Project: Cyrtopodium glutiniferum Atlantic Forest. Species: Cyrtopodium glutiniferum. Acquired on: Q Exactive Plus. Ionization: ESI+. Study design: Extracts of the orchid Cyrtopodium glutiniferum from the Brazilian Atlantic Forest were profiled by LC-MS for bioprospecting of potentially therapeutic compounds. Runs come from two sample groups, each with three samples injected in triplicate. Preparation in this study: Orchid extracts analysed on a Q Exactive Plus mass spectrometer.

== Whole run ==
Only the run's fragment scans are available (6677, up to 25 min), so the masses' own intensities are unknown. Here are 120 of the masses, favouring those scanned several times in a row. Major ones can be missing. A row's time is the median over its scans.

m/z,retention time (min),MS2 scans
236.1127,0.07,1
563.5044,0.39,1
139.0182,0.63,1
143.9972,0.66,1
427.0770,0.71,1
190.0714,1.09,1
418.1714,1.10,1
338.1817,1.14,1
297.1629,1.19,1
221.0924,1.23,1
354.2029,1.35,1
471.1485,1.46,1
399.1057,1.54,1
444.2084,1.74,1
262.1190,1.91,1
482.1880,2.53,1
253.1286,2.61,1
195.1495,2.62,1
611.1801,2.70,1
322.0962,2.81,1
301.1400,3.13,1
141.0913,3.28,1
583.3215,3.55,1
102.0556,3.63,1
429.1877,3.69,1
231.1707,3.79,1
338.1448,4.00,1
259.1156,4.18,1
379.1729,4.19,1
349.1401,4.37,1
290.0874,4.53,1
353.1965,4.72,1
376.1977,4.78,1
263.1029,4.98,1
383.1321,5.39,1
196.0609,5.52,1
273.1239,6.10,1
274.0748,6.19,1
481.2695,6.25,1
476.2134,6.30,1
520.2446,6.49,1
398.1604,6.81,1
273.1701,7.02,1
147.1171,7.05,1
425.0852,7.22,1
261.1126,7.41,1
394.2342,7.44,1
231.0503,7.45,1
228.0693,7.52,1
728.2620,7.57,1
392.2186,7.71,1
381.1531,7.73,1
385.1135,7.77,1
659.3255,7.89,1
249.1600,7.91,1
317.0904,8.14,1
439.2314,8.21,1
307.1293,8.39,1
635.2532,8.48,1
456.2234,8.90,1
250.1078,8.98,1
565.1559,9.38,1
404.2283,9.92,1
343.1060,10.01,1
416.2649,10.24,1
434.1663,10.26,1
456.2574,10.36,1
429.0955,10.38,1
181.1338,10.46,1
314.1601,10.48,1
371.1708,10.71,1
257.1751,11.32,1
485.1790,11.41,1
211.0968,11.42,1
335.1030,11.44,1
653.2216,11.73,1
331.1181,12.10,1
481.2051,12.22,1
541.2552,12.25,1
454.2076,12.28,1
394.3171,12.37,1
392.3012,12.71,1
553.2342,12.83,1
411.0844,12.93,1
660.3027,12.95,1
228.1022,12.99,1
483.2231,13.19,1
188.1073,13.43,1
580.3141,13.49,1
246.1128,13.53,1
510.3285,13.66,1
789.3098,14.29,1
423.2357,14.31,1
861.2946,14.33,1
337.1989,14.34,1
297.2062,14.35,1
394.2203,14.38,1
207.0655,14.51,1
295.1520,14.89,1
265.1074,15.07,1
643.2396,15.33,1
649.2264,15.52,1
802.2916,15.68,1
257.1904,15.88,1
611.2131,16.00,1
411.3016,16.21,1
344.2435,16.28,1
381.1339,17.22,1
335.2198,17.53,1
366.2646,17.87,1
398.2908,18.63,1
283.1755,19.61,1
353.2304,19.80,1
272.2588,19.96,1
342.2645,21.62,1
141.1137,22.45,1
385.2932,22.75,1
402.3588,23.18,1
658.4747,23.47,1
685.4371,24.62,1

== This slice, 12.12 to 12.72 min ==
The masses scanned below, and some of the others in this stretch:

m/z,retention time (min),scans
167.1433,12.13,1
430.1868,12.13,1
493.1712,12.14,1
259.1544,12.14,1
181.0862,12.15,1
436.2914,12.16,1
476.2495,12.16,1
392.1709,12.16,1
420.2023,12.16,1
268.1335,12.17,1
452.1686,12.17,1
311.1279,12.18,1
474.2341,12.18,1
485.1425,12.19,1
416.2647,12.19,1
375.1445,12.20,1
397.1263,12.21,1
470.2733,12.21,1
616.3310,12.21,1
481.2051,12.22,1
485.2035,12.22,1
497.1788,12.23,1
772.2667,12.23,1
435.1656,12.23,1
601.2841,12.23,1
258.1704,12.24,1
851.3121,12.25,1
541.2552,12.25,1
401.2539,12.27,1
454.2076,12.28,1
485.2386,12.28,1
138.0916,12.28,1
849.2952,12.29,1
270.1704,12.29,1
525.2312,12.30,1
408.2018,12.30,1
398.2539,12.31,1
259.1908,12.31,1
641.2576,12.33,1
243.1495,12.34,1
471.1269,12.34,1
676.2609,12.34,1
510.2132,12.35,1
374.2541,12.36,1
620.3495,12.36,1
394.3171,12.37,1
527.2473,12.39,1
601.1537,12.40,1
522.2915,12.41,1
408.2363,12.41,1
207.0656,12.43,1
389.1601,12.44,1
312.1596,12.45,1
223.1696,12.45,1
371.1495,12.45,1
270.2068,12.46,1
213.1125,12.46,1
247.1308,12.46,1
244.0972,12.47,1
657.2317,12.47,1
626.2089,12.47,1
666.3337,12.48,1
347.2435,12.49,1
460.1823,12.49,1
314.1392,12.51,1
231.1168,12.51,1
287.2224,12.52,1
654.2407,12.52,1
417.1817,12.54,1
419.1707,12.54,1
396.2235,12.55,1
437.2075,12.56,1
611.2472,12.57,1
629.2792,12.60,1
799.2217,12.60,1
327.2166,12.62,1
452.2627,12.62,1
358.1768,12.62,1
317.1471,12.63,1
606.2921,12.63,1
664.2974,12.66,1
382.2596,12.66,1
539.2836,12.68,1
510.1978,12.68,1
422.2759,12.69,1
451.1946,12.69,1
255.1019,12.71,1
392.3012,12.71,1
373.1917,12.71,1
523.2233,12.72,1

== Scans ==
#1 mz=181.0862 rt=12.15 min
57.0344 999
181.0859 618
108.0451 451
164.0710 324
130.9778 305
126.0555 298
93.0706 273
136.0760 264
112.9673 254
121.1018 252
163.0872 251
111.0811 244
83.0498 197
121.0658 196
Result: Ion formula C10H13O3+; adduct and structure open. May be an in-source fragment. (p = 1.00).
Peak assignments:
- 57.0344 = C3H5O+
- 83.0498 = C5H7O+ loss of C5H6O2
- 93.0706 = C7H9+ loss of C3H4O3
- 111.0811 = C7H11O+ loss of C3H2O2
- 121.0658 = C8H9O+ loss of C2H4O2
- 181.0859 = C10H13O3+ (precursor)

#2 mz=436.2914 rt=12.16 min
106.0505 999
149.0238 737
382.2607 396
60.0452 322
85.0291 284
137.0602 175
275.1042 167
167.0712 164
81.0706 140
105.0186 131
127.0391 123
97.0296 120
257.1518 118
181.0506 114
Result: Best ion formula, uncertain: C21H42NO8+. Another ion of the same compound would help confirm this. (p = 0.89).
Peak assignments:
- 60.0452 = C2H6NO+
- 81.0706 = C6H9+
- 85.0291 = C4H5O2+
- 97.0296 = C5H5O2+
- 105.0186 = C3H5O4+
- 106.0505 = C3H8NO3+
- 127.0391 = C6H7O3+
- 137.0602 = C8H9O2+
- 149.0238 = C8H5O3+
- 167.0712 = C9H11O3+
- 181.0506 = C9H9O4+
- 382.2607 = C21H36NO5+ loss of 3 H2O

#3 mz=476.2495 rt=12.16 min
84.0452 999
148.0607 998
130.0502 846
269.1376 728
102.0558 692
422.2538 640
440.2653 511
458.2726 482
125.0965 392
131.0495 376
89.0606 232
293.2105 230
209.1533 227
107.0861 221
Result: Best ion formula, uncertain: C22H38NO10+. (p = 0.80).
Peak assignments:
- 84.0452 = C4H6NO+
- 89.0606 = C4H9O2+
- 102.0558 = C4H8NO2+
- 107.0861 = C8H11+
- 125.0965 = C8H13O+
- 130.0502 = C5H8NO3+
- 131.0495 = C9H7O+
- 148.0607 = C5H10NO4+

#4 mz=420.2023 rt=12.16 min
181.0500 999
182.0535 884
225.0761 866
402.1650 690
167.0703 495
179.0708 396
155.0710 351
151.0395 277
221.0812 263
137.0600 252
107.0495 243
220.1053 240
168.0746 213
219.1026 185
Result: Likely formula C22H26O7 ([M+NH4]+, ion C22H30NO7+). (p = 0.87).
Peak assignments:
- 107.0495 = C7H7O+
- 137.0600 = C8H9O2+
- 151.0395 = C8H7O3+
- 155.0710 = C8H11O3+
- 167.0703 = C9H11O3+
- 179.0708 = C10H11O3+
- 181.0500 = C9H9O4+
- 219.1026 = C13H15O3+
- 221.0812 = C12H13O4+
- 225.0761 = C11H13O5+

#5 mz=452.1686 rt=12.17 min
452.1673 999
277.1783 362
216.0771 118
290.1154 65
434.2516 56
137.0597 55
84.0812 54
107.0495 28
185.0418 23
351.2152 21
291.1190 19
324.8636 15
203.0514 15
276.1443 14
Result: Mass differences fit C6H10O5 to 290.1154. Low-mass fragments fit 107.0495 C7H7O+, 84.0812 C5H10N+.

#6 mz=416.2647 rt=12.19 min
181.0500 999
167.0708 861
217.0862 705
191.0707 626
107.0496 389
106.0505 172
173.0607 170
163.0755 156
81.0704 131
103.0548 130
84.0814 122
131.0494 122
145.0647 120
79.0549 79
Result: Likely formula C21H37NO7 ([M+H]+, ion C21H38NO7+). (p = 0.84).
Peak assignments:
- 79.0549 = C6H7+
- 81.0704 = C6H9+
- 84.0814 = C5H10N+
- 103.0548 = C8H7+
- 106.0505 = C3H8NO3+
- 107.0496 = C7H7O+
- 131.0494 = C9H7O+
- 145.0647 = C10H9O+
- 163.0755 = C10H11O2+
- 167.0708 = C9H11O3+
- 173.0607 = C11H9O2+
- 181.0500 = C9H9O4+
- 191.0707 = C11H11O3+
- 217.0862 = C13H13O3+

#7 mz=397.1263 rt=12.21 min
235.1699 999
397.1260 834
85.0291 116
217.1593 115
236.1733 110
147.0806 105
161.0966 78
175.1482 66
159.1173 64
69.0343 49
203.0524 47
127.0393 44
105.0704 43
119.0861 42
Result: Ion formula C20H22NaO7+; adduct and structure open. Another ion of the same compound would help confirm this.

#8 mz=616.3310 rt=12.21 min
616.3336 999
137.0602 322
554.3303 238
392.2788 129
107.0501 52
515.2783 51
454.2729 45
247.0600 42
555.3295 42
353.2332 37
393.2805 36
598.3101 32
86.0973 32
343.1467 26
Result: Low-mass fragments fit 107.0501 C7H7O+, 86.0973 C5H12N+.

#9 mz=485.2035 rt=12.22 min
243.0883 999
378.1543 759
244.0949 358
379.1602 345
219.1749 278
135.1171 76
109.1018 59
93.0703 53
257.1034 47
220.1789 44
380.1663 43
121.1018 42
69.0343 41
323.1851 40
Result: Low-mass fragments fit 135.1171 C10H15+, 109.1018 C8H13+, 93.0703 C7H9+.

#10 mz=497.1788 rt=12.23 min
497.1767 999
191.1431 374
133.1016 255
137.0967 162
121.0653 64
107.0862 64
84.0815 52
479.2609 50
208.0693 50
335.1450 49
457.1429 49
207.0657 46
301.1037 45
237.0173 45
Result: Low-mass fragments fit 137.0967 C9H13O+, 133.1016 C10H13+, 121.0653 C8H9O+, 107.0862 C8H11+, 84.0815 C5H10N+.

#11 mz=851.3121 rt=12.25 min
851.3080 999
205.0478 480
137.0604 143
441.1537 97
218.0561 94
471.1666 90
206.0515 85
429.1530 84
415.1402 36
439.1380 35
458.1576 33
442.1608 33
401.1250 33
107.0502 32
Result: Low-mass fragments fit 137.0604 C8H9O2+, 107.0502 C7H7O+.

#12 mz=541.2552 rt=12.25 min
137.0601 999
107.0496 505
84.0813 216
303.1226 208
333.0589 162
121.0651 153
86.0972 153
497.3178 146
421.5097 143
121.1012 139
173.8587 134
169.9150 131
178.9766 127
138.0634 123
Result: Low-mass fragments fit 121.0651 C8H9O+, 107.0496 C7H7O+, 86.0972 C5H12N+, 84.0813 C5H10N+. Possible markers: 86.0972 (leucine or isoleucine immonium), 84.0813 (lysine or pipecolate immonium).

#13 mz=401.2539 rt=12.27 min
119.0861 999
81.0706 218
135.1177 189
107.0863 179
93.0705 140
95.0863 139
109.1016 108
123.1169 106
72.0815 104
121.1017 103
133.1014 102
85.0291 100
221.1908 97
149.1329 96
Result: Likely formula C21H36O7 ([M+H]+, ion C21H37O7+). (p = 0.74).
Peak assignments:
- 81.0706 = C6H9+
- 85.0291 = C4H5O2+
- 93.0705 = C7H9+
- 95.0863 = C7H11+
- 107.0863 = C8H11+
- 109.1016 = C8H13+
- 119.0861 = C9H11+
- 121.1017 = C9H13+
- 123.1169 = C9H15+
- 133.1014 = C10H13+
- 135.1177 = C10H15+
- 149.1329 = C11H17+
- 221.1908 = C15H25O+

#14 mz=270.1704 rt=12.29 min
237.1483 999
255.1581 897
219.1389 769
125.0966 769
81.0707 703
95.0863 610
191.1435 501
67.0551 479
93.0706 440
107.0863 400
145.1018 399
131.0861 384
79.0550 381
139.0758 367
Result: Best ion formula, uncertain: C14H24NO4+. (p = 0.72).
Peak assignments:
- 67.0551 = C5H7+
- 79.0550 = C6H7+
- 81.0707 = C6H9+
- 93.0706 = C7H9+
- 95.0863 = C7H11+
- 107.0863 = C8H11+
- 125.0966 = C8H13O+
- 131.0861 = C10H11+
- 139.0758 = C8H11O2+
- 145.1018 = C11H13+
- 191.1435 = C13H19O+ loss of CH5NO3

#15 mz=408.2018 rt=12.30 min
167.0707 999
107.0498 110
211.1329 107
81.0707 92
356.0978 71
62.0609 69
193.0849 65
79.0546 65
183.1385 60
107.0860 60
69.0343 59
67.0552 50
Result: Low-mass fragments fit 107.0860 C8H11+, 107.0498 C7H7O+, 81.0707 C6H9+, 79.0546 C6H7+, 69.0343 C4H5O+, 62.0609 C2H8NO+.

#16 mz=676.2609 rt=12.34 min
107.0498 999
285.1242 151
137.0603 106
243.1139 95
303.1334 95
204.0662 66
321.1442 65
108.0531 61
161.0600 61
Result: Best ion formula, uncertain: C33H42NO14+. Another ion of the same compound would help confirm this. (p = 0.72).
Peak assignments:
- 107.0498 = C7H7O+
- 137.0603 = C8H9O2+
- 161.0600 = C10H9O2+
- 204.0662 = C11H10NO3+

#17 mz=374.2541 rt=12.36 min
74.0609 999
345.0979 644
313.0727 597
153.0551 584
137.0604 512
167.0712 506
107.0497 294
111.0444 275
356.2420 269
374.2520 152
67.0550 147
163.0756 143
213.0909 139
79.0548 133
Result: Best ion formula, uncertain: C19H36NO6+. (p = 0.54).
Peak assignments:
- 67.0550 = C5H7+
- 74.0609 = C3H8NO+
- 79.0548 = C6H7+
- 107.0497 = C7H7O+
- 111.0444 = C6H7O2+
- 137.0604 = C8H9O2+
- 153.0551 = C8H9O3+
- 163.0756 = C10H11O2+
- 167.0712 = C9H11O3+
- 374.2520 = C19H36NO6+ (precursor)

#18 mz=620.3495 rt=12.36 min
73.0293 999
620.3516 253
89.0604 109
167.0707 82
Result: Likely formula C26H50O15 ([M+NH4]+, ion C26H54NO15+). (p = 0.83). Likely class: Carboxylic acids and derivatives.
Possible structures for C26H50O15 [M+NH4]+ (probability):
- O=C(O)CCOCCOCCOCCOCCOCCOCCOCCOCCOCCOCCOCCC(=O)O 0.47
- none of these 0.53
Peak assignments:
- 73.0293 = C3H5O2+
- 89.0604 = C4H9O2+
- 167.0707 = C9H11O3+
- 620.3516 = C26H54NO15+ (precursor)

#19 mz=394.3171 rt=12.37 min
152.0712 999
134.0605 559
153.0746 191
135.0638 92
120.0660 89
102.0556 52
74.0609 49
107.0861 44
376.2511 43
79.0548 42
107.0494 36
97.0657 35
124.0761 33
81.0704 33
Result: Ranked ion formulas (unconfirmed): C20H44NO6+, score 0.80. If C20H44NO6+: fragment formulas: 152.0712 C8H10NO2+, 107.0861 C8H11+, 79.0548 C6H7+.

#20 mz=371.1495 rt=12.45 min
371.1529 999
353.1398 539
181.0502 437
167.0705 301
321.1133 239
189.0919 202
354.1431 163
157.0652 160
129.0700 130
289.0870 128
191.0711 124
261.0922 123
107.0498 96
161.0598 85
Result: Ion formula C21H23O6+; adduct and structure open. (p = 1.00).
Peak assignments:
- 107.0498 = C7H7O+
- 129.0700 = C10H9+
- 157.0652 = C11H9O+
- 161.0598 = C10H9O2+
- 167.0705 = C9H11O3+
- 181.0502 = C9H9O4+
- 189.0919 = C12H13O2+
- 191.0711 = C11H11O3+
- 261.0922 = C18H13O2+
- 289.0870 = C19H13O3+
- 321.1133 = C20H17O4+
- 353.1398 = C21H21O5+ loss of H2O
- 371.1529 = C21H23O6+ (precursor)

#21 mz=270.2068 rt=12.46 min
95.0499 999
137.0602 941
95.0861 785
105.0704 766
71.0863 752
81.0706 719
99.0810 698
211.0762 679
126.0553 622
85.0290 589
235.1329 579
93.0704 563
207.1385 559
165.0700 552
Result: Ion formula C15H28NO3+; adduct and structure open. (p = 0.98).
Peak assignments:
- 71.0863 = C5H11+
- 81.0706 = C6H9+
- 85.0290 = C4H5O2+
- 93.0704 = C7H9+
- 95.0499 = C6H7O+
- 95.0861 = C7H11+
- 99.0810 = C6H11O+
- 105.0704 = C8H9+
- 137.0602 = C8H9O2+
- 207.1385 = C13H19O2+

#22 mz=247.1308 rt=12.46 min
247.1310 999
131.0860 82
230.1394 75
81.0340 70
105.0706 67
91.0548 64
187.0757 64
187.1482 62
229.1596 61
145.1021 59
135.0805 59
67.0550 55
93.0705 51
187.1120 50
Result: Best ion formula, uncertain: C11H15N6O+. This spectrum alone may not be enough to confirm it. (p = 0.62).
Possible structures for C11H14N6O [M+H]+ (probability):
- Nc1nc(N)c2ncn(C3C=CC(CO)C3)c2n1 0.32
- C=C1C(CO)C1Cn1cnc2c(N)nc(N)nc21 0.03
- none of these 0.65
Peak assignments:
- 67.0550 = C5H7+
- 81.0340 = C5H5O+
- 91.0548 = C7H7+
- 93.0705 = C7H9+
- 187.0757 = C10H9N3O+•
- 247.1310 = C11H15N6O+ (precursor)

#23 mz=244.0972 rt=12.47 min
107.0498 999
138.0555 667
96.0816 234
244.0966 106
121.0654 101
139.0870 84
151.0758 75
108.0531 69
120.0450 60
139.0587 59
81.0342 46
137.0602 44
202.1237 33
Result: Likely formula C14H13NO3 ([M+H]+, ion C14H14NO3+). (p = 0.98).
Possible structures for C14H13NO3 [M+H]+ (probability):
- (4-hydroxyphenyl)methyl 4-aminobenzoate, Nc1ccc(C(=O)OCc2ccc(O)cc2)cc1 0.05
- 4-[(2-hydroxyphenyl)methylamino]benzoic acid, O=C(O)c1ccc(NCc2ccccc2O)cc1 0.04
- 4-[(4-hydroxyphenyl)methylamino]benzoic acid, O=C(O)c1ccc(NCc2ccc(O)cc2)cc1 0.04
- none of these 0.87
Peak assignments:
- 81.0342 = C5H5O+
- 96.0816 = C6H10N+
- 107.0498 = C7H7O+
- 120.0450 = C7H6NO+
- 121.0654 = C8H9O+
- 137.0602 = C8H9O2+
- 138.0555 = C7H8NO2+
- 151.0758 = C9H11O2+ loss of C5H3NO
- 244.0966 = C14H14NO3+ (precursor)

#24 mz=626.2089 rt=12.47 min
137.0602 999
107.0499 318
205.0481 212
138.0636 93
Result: Best ion formula, uncertain: C28H36NO15+. (p = 0.86).
Peak assignments:
- 107.0499 = C7H7O+
- 137.0602 = C8H9O2+

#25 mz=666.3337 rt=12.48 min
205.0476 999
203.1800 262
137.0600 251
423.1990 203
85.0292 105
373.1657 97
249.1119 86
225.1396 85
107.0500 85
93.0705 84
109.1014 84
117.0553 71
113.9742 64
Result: Ion formula C30H52NO15+; adduct and structure open. A better scan would help confirm this.

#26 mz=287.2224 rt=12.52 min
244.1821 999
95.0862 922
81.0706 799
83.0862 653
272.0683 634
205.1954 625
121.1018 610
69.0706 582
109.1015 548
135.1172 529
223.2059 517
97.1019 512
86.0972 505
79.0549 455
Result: Mass differences fit CH2O2 + H2O to 223.2059. Low-mass fragments fit 109.1015 C8H13+, 97.1019 C7H13+, 95.0862 C7H11+, 86.0972 C5H12N+, 83.0862 C6H11+, 81.0706 C6H9+, 79.0549 C6H7+, 69.0706 C5H9+. Possible markers: 86.0972 (leucine or isoleucine immonium).

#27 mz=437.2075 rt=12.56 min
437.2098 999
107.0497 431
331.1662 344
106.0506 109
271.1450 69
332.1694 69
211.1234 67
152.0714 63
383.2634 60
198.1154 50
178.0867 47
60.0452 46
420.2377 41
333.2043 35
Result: Low-mass fragments fit 152.0714 C8H10NO2+, 107.0497 C7H7O+, 106.0506 C3H8NO3+, 60.0452 C2H6NO+.

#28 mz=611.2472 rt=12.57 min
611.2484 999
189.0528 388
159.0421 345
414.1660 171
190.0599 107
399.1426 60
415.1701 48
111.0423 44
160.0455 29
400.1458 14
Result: Tentatively COc1cc(CC(CO)C(CO)Cc2cc(OC)c(O)c(OC)c2)ccc1OC(CO)C(O)c1ccc(O)c(CO)c1 or a related isomer (C31H40O11, [M+Na]+). (p = 0.50).
Peak assignments:
- 111.0423 = C4H8NaO2+
- 159.0421 = C8H8NaO2+
- 189.0528 = C9H10NaO3+
- 399.1426 = C20H24NaO7+
- 414.1660 = C21H27NaO7+•
- 611.2484 = C31H40NaO11+ (precursor)

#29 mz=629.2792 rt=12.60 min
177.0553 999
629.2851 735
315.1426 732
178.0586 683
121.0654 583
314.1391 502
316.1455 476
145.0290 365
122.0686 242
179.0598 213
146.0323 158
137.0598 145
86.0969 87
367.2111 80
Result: The ion at 315.1426 would be the monomer if this is a proton-bound dimer. Low-mass fragments fit 121.0654 C8H9O+, 86.0969 C5H12N+.

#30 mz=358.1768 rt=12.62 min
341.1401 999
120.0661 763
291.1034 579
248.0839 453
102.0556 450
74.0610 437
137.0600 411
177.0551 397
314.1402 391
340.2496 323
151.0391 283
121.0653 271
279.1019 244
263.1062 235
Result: Low-mass fragments fit 121.0653 C8H9O+, 120.0661 C4H10NO3+, 102.0556 C4H8NO2+.

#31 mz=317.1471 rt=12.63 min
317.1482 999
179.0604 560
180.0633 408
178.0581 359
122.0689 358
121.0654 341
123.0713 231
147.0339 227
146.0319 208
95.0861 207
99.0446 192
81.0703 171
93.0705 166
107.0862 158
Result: Low-mass fragments fit 121.0654 C8H9O+, 107.0862 C8H11+, 99.0446 C5H7O2+, 95.0861 C7H11+, 93.0705 C7H9+, 81.0703 C6H9+.

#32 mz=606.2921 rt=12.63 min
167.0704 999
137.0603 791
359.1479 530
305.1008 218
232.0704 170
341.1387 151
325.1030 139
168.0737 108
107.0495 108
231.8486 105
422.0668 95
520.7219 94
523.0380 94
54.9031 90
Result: Comes out with scan 28, and the two masses fit one molecule, C31H40O11, as [M+Na]+ there and [M+NH4]+ here. So this ion is probably C31H44NO11+.
Peak assignments:
- 107.0495 = C7H7O+
- 137.0603 = C8H9O2+
- 167.0704 = C9H11O3+

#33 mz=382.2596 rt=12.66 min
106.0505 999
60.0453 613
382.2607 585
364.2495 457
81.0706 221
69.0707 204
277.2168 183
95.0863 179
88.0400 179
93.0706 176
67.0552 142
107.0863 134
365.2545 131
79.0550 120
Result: Likely formula C21H35NO5 ([M+H]+, ion C21H36NO5+). (p = 0.82).
Peak assignments:
- 60.0453 = C2H6NO+
- 67.0552 = C5H7+
- 69.0707 = C5H9+
- 79.0550 = C6H7+
- 81.0706 = C6H9+
- 88.0400 = C3H6NO2+
- 93.0706 = C7H9+
- 95.0863 = C7H11+
- 106.0505 = C3H8NO3+
- 107.0863 = C8H11+
- 277.2168 = C18H29O2+
- 364.2495 = C21H34NO4+ loss of H2O
- 382.2607 = C21H36NO5+ (precursor)

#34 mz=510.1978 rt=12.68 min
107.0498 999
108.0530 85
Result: Best ion formula, uncertain: C24H32NO11+. (p = 0.61).
Peak assignments:
- 107.0498 = C7H7O+

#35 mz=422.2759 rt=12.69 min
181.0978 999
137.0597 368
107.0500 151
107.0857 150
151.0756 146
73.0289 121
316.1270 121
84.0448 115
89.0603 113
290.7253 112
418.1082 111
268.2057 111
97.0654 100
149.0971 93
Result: Low-mass fragments fit 149.0971 C10H13O+, 107.0857 C8H11+, 107.0500 C7H7O+, 97.0654 C6H9O+, 89.0603 C4H9O2+, 84.0448 C4H6NO+, 73.0289 C3H5O2+.

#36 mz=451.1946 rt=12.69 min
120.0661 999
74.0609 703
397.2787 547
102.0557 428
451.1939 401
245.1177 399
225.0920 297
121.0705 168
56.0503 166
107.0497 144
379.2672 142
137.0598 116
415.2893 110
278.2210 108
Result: Low-mass fragments fit 120.0661 C4H10NO3+, 107.0497 C7H7O+, 102.0557 C4H8NO2+, 74.0609 C3H8NO+.

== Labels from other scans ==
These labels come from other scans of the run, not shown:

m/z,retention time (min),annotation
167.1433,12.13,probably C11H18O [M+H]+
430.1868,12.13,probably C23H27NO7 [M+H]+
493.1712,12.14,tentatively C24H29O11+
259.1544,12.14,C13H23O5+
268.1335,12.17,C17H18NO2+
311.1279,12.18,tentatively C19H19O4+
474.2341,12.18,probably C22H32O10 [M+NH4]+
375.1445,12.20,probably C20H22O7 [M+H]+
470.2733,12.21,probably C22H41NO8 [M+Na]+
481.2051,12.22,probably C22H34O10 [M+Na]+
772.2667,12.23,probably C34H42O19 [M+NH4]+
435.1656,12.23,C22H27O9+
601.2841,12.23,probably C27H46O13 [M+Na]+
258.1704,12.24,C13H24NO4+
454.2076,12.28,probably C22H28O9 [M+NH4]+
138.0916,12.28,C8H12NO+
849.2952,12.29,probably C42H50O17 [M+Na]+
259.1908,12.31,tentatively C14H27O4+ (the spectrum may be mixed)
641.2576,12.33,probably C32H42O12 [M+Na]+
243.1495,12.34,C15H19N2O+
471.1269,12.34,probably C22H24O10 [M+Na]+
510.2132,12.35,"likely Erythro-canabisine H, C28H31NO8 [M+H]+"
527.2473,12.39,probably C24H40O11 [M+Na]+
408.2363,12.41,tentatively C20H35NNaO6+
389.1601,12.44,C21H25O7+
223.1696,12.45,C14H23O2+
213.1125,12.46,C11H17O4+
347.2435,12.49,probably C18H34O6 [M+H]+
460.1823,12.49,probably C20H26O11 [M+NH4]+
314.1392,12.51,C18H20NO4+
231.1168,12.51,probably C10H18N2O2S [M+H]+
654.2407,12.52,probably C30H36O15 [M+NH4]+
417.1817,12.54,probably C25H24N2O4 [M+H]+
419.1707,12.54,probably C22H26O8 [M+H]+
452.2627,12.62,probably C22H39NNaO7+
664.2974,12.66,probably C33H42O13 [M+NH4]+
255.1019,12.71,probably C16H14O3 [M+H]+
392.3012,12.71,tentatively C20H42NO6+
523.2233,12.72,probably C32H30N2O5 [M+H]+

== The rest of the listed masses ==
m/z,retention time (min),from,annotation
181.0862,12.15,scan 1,C10H13O3+
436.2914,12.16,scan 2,tentatively C21H42NO8+
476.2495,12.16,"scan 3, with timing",probably [M+NH4]+ of the molecule that gives 481.2051 (C22H34O10)
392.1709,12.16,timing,probably [M+NH4]+ of the molecule that gives 375.1445 (C20H22O7)
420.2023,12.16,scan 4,probably C22H26O7 [M+NH4]+
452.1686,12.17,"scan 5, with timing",probably [M+Na]+ of the molecule that gives 430.1868 (C23H27NO7)
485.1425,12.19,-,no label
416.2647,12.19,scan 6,probably C21H37NO7 [M+H]+
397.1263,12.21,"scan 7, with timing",probably [M+Na]+ of the molecule that gives 375.1445 (C20H22O7)
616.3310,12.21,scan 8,no label
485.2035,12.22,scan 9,no label
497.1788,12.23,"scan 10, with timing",probably [M+K]+ of the molecule that gives 481.2051 (C22H34O10)
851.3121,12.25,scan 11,no label
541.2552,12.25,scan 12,no label
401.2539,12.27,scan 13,probably C21H36O7 [M+H]+
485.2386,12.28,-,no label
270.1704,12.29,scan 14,tentatively C14H24NO4+
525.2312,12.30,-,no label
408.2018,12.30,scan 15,no label
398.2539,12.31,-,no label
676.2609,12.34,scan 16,tentatively C33H42NO14+
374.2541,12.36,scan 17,tentatively C19H36NO6+
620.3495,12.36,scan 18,probably C26H50O15 [M+NH4]+
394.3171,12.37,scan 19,no label
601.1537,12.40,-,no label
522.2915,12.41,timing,probably [M+NH4]+ of the molecule that gives 527.2473 (C24H40O11)
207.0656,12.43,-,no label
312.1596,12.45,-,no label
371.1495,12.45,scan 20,C21H23O6+
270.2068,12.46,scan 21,C15H28NO3+
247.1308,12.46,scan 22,tentatively C11H15N6O+
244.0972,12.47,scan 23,probably C14H13NO3 [M+H]+
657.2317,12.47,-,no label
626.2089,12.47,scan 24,tentatively C28H36NO15+
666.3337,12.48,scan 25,probably C30H52NO15+
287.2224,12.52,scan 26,no label
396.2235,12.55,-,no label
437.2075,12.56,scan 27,no label
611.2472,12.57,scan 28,"tentatively COc1cc(CC(CO)C(CO)Cc2cc(OC)c(O)c(OC)c2)ccc1OC(CO)C(O)c1ccc(O)c(CO)c1 or an isomer, C31H40O11 [M+Na]+"
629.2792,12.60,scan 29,no label
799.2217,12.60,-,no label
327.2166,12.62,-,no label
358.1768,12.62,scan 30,no label
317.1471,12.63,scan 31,no label
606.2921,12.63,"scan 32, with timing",probably [M+NH4]+ of the molecule that gives 611.2472 (C31H40O11)
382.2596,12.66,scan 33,probably C21H35NO5 [M+H]+
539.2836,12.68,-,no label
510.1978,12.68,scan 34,tentatively C24H32NO11+
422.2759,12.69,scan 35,no label
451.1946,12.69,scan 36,no label
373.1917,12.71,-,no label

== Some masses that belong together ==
- At 12.13 min, 2 masses probably come from one molecule, C23H27NO7: 430.1868 [M+H]+ and 452.1686 [M+Na]+.
- At 12.20 min, 3 masses probably come from one molecule, C20H22O7: 375.1445 [M+H]+, 397.1263 [M+Na]+ and 392.1709 [M+NH4]+.
- At 12.22 min, 3 masses probably come from one molecule, C22H34O10: 481.2051 [M+Na]+, 476.2495 [M+NH4]+ and 497.1788 [M+K]+.
- At 12.39 min, 2 masses probably come from one molecule, C24H40O11: 527.2473 [M+Na]+ and 522.2915 [M+NH4]+.
- At 12.57 min, 2 masses probably come from one molecule, tentatively COc1cc(CC(CO)C(CO)Cc2cc(OC)c(O)c(OC)c2)ccc1OC(CO)C(O)c1ccc(O)c(CO)c1 or an isomer (C31H40O11): 611.2472 [M+Na]+ and 606.2921 [M+NH4]+.